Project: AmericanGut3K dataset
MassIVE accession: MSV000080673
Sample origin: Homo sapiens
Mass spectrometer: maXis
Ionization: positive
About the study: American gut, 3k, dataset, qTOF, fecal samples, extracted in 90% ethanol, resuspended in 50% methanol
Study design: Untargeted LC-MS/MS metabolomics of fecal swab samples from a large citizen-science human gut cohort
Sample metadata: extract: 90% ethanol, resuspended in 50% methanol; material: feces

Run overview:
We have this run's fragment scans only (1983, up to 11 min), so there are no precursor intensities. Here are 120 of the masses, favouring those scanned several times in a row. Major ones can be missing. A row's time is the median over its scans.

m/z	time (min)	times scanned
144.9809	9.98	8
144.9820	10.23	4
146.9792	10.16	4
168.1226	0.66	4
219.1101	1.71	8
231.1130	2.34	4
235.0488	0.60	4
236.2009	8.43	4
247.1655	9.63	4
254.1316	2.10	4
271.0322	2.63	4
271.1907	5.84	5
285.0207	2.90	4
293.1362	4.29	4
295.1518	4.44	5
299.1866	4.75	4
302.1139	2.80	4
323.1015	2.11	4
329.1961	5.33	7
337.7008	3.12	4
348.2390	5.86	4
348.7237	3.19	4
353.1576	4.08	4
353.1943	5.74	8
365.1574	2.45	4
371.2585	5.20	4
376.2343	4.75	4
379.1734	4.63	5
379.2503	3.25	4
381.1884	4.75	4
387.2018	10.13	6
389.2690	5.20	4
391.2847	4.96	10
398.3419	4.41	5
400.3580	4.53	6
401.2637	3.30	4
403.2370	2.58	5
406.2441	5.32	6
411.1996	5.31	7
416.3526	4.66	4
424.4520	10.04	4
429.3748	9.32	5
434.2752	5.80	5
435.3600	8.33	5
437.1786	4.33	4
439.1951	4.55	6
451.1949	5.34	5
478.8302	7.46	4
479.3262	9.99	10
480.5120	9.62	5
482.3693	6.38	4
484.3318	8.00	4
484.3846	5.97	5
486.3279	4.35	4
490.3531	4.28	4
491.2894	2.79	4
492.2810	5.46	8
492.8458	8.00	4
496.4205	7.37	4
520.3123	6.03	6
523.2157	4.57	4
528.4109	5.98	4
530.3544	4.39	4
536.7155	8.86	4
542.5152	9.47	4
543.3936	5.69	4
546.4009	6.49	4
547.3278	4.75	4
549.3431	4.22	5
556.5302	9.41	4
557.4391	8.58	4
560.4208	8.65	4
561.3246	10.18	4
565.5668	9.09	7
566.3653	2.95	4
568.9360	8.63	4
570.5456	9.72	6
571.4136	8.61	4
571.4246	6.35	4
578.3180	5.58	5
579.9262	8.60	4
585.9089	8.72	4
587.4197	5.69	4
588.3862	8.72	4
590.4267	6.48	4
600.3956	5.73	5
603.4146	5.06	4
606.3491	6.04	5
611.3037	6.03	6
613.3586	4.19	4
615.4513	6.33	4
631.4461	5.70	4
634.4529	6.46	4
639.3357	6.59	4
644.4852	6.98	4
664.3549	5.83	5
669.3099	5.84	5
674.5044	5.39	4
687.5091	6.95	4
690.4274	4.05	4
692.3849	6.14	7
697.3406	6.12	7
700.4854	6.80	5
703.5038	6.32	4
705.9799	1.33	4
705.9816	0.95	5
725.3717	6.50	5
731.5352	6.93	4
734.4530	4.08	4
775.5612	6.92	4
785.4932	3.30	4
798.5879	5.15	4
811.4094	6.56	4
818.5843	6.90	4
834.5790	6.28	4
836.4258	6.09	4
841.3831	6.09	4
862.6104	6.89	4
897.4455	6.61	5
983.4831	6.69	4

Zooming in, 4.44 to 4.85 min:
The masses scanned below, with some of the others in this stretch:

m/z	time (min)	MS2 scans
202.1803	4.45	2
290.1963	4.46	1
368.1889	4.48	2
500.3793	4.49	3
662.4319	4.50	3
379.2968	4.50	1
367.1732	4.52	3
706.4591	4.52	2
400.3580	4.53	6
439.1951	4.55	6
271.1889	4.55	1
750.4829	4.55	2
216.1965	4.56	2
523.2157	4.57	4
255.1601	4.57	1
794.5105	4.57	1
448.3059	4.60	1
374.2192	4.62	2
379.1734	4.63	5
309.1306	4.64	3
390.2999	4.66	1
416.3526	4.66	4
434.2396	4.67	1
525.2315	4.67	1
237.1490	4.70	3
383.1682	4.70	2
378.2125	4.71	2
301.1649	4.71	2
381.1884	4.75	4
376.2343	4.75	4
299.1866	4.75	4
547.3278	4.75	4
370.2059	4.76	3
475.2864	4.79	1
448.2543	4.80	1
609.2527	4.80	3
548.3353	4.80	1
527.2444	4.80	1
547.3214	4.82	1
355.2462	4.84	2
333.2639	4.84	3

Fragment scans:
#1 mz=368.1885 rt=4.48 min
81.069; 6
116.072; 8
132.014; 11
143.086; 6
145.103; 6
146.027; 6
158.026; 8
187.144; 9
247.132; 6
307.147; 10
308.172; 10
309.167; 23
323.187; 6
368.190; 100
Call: Tentative composition C19H30NO4S+. This scan alone may not settle the call.

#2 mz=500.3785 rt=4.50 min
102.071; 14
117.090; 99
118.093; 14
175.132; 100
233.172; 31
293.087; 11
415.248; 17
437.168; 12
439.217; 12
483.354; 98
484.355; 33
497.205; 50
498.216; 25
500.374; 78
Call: Formula: undetermined. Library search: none.

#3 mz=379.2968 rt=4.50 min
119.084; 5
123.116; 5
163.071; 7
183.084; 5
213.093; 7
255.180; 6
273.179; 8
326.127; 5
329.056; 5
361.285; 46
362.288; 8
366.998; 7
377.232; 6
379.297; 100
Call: Tentative composition C22H39N2O3+. This scan alone may not settle the call.

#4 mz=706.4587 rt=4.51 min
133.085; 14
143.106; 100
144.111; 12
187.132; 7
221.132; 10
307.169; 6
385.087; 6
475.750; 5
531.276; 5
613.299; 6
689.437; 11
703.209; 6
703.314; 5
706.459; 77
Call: Tentative composition C32H68NO15+. This scan alone may not settle the call. (p = 0.80).
Peak formulas, by exact mass:
- 143.106 = C8H15O2+
- 187.132 = C10H19O3+
- 221.132 = C17H17+
- 307.169 = C21H23O2+
- 706.459 = precursor

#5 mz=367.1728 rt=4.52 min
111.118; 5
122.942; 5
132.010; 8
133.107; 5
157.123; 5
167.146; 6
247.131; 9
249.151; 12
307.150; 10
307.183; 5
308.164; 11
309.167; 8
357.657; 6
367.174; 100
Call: Tentative composition C17H28NaO7+.

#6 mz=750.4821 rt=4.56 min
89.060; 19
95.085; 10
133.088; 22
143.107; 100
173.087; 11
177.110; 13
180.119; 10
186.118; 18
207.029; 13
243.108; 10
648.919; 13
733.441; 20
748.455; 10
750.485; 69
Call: Tentative composition C34H72NO16+. This scan alone may not settle the call. (p = 0.55).
Peak formulas, by exact mass:
- 89.060 = C4H9O2+
- 95.085 = C7H11+
- 143.107 = C8H15O2+
- 207.029 = C10H7O5+
- 243.108 = C8H19O8+
- 750.485 = precursor

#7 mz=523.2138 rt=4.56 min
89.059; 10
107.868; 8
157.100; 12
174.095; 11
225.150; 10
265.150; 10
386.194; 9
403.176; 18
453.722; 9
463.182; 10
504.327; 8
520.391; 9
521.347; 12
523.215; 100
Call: Tentative composition C24H36NaO11+. This scan alone may not settle the call.

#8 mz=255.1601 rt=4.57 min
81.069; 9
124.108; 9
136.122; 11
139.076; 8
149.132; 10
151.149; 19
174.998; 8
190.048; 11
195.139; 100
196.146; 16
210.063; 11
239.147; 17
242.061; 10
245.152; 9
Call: Tentative composition C14H23O4+. This scan alone may not settle the call.

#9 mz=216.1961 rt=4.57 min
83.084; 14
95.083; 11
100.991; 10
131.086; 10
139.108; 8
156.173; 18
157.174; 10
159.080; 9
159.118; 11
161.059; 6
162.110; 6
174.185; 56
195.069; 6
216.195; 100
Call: Tentative composition C12H26NO2+.

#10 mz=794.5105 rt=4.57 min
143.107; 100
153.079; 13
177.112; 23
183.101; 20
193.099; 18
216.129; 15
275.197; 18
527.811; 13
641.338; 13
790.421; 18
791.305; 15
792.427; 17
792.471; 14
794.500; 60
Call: By mass alone: 143.107 C8H15O2+. Formula: undetermined. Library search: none.

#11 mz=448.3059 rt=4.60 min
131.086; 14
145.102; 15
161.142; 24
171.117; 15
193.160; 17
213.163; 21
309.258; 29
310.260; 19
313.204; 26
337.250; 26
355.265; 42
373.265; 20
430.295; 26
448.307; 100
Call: The ion is C26H42NO5+.

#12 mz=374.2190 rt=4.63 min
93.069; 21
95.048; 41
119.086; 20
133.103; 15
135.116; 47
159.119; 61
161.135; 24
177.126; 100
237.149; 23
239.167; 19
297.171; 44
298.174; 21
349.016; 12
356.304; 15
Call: Tentative composition C18H32NO7+. This scan alone may not settle the call. (p = 0.88).
Peak formulas, by exact mass:
- 93.069 = C7H9+
- 95.048 = C6H7O+
- 135.116 = C10H15+
- 177.126 = C12H17O+
- 237.149 = C14H21O3+
- 239.167 = C17H21N+•

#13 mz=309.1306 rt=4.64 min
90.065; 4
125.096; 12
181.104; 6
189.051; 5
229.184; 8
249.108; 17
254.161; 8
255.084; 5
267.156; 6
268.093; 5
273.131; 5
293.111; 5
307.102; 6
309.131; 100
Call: Tentative composition C14H22NaO6+.

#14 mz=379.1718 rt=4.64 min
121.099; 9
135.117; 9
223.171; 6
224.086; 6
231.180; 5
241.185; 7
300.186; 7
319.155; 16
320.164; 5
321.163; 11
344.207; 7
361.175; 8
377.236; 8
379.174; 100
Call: The ion is C18H28NaO7+. This scan alone may not settle the call.

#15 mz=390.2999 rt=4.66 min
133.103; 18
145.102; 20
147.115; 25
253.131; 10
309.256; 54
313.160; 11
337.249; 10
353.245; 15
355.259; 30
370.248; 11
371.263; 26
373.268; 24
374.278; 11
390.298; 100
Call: The ion is C24H40NO3+.

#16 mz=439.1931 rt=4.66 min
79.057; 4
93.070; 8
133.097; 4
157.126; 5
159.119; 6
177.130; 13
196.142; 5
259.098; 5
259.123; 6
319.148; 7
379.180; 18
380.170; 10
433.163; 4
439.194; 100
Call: Tentative composition C20H32NaO9+. This scan alone may not settle the call.

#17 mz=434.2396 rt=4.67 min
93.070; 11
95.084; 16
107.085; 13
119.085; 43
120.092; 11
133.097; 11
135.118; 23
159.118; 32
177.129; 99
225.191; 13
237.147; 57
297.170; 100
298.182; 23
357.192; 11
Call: Tentative composition C20H36NO9+. This scan alone may not settle the call. (p = 0.78).
Peak formulas, by exact mass:
- 93.070 = C7H9+
- 107.085 = C8H11+
- 119.085 = C9H11+
- 120.092 = C9H12+•
- 237.147 = C14H21O3+
- 297.170 = C16H25O5+

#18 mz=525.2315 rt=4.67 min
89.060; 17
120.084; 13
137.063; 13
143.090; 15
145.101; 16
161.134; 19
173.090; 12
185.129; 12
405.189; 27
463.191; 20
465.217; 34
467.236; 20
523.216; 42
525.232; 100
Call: Tentative composition C24H38NaO11+. This scan alone may not settle the call.

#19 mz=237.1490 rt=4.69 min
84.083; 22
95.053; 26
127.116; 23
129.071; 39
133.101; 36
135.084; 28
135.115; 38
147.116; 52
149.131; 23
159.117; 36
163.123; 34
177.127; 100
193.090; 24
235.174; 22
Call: The ion is C14H21O3+.

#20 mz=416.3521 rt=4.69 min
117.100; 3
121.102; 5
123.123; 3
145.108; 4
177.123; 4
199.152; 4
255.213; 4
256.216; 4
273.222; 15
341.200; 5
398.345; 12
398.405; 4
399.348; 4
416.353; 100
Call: Tentatively Tomatidine, CC1CCC2(NC1)OC1CC3C4CCC5CC(O)CCC5(C)C4CCC3(C)C1C2C (C27H45NO2, [M+H]+).

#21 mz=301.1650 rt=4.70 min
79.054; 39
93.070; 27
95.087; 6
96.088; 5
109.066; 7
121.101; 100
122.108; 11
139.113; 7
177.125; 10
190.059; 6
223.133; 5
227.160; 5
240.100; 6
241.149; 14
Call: Likely formula C15H24O6 ([M+H]+, ion C15H25O6+). (p = 0.75).
Peak formulas, by exact mass:
- 79.054 = C6H7+
- 93.070 = C7H9+
- 121.101 = C9H13+
- 223.133 = C13H19O3+

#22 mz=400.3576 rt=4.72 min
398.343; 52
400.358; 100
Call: The ion is C27H46NO+. This scan alone may not settle the call.

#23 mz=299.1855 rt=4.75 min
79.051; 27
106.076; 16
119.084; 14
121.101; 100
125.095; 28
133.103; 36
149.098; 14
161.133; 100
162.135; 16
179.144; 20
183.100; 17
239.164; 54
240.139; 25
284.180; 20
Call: Tentative composition C16H27O5+. This scan alone may not settle the call.

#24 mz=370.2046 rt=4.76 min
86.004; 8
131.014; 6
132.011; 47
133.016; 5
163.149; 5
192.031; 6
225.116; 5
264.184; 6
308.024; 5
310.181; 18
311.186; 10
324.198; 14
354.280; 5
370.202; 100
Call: Tentative composition C19H32NO4S+. This scan alone may not settle the call.

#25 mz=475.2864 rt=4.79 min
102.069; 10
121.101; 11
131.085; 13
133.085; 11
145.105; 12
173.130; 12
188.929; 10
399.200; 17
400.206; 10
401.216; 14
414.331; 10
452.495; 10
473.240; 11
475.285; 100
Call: Tentative composition C28H43O4S+. This scan alone may not settle the call.

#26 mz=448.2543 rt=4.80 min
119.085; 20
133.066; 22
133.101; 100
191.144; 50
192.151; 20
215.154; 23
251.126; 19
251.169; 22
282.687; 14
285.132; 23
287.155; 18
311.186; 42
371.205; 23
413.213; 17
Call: Tentative composition C21H38NO9+. This scan alone may not settle the call.

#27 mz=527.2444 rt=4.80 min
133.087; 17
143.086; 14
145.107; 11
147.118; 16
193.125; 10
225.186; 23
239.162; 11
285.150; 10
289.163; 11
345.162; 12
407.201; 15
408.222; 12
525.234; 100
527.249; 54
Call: By mass alone: 147.118 C11H15+, 145.107 C5H13N4O+, 143.086 C11H11+. Formula: undetermined. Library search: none.

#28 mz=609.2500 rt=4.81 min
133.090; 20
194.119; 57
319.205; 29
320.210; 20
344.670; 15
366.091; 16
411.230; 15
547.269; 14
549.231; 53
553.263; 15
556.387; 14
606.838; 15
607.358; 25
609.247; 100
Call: Tentative composition C28H42NaO13+. This scan alone may not settle the call.

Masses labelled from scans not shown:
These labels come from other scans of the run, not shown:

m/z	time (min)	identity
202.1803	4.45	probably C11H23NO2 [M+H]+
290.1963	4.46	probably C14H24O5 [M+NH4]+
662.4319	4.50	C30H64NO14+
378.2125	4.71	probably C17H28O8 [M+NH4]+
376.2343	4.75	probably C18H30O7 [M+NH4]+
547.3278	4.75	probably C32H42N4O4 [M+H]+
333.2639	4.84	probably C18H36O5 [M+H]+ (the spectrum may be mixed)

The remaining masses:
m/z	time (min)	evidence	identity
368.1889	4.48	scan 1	tentatively C19H30NO4S+
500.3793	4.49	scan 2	unassigned
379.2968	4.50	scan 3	tentatively C22H39N2O3+
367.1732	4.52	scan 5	tentatively C17H28NaO7+
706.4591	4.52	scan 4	tentatively C32H68NO15+
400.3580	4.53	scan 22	probably C27H46NO+
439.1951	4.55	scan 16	tentatively C20H32NaO9+
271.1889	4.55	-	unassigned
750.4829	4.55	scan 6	tentatively C34H72NO16+
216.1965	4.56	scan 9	tentatively C12H26NO2+
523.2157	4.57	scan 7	tentatively C24H36NaO11+
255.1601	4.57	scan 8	tentatively C14H23O4+
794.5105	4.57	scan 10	unassigned
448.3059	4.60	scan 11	probably C26H42NO5+
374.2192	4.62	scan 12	tentatively C18H32NO7+
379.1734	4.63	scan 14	probably C18H28NaO7+
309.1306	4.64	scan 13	tentatively C14H22NaO6+
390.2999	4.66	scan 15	probably C24H40NO3+
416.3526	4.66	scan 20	tentatively Tomatidine, C27H45NO2 [M+H]+
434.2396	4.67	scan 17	tentatively C20H36NO9+
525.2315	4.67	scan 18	tentatively C24H38NaO11+
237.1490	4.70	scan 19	probably C14H21O3+
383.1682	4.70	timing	probably [M+Na]+ of the molecule that gives 378.2125 (C17H28O8)
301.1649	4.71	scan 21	probably C15H24O6 [M+H]+
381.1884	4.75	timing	probably [M+Na]+ of the molecule that gives 376.2343 (C18H30O7)
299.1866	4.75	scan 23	tentatively C16H27O5+
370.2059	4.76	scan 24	tentatively C19H32NO4S+
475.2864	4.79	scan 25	tentatively C28H43O4S+
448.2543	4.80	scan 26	tentatively C21H38NO9+
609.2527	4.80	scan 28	tentatively C28H42NaO13+
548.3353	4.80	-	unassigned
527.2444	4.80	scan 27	unassigned
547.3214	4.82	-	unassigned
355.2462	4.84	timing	probably [M+Na]+ of the molecule that gives 333.2639 (C18H36O5)

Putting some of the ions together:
- At 4.71 min, 2 masses probably come from one molecule, C17H28O8: 378.2125 [M+NH4]+ and 383.1682 [M+Na]+.
- At 4.75 min, 2 masses probably come from one molecule, C18H30O7: 376.2343 [M+NH4]+ and 381.1884 [M+Na]+.
- At 4.84 min, 2 masses probably come from one molecule, C18H36O5: 333.2639 [M+H]+ and 355.2462 [M+Na]+.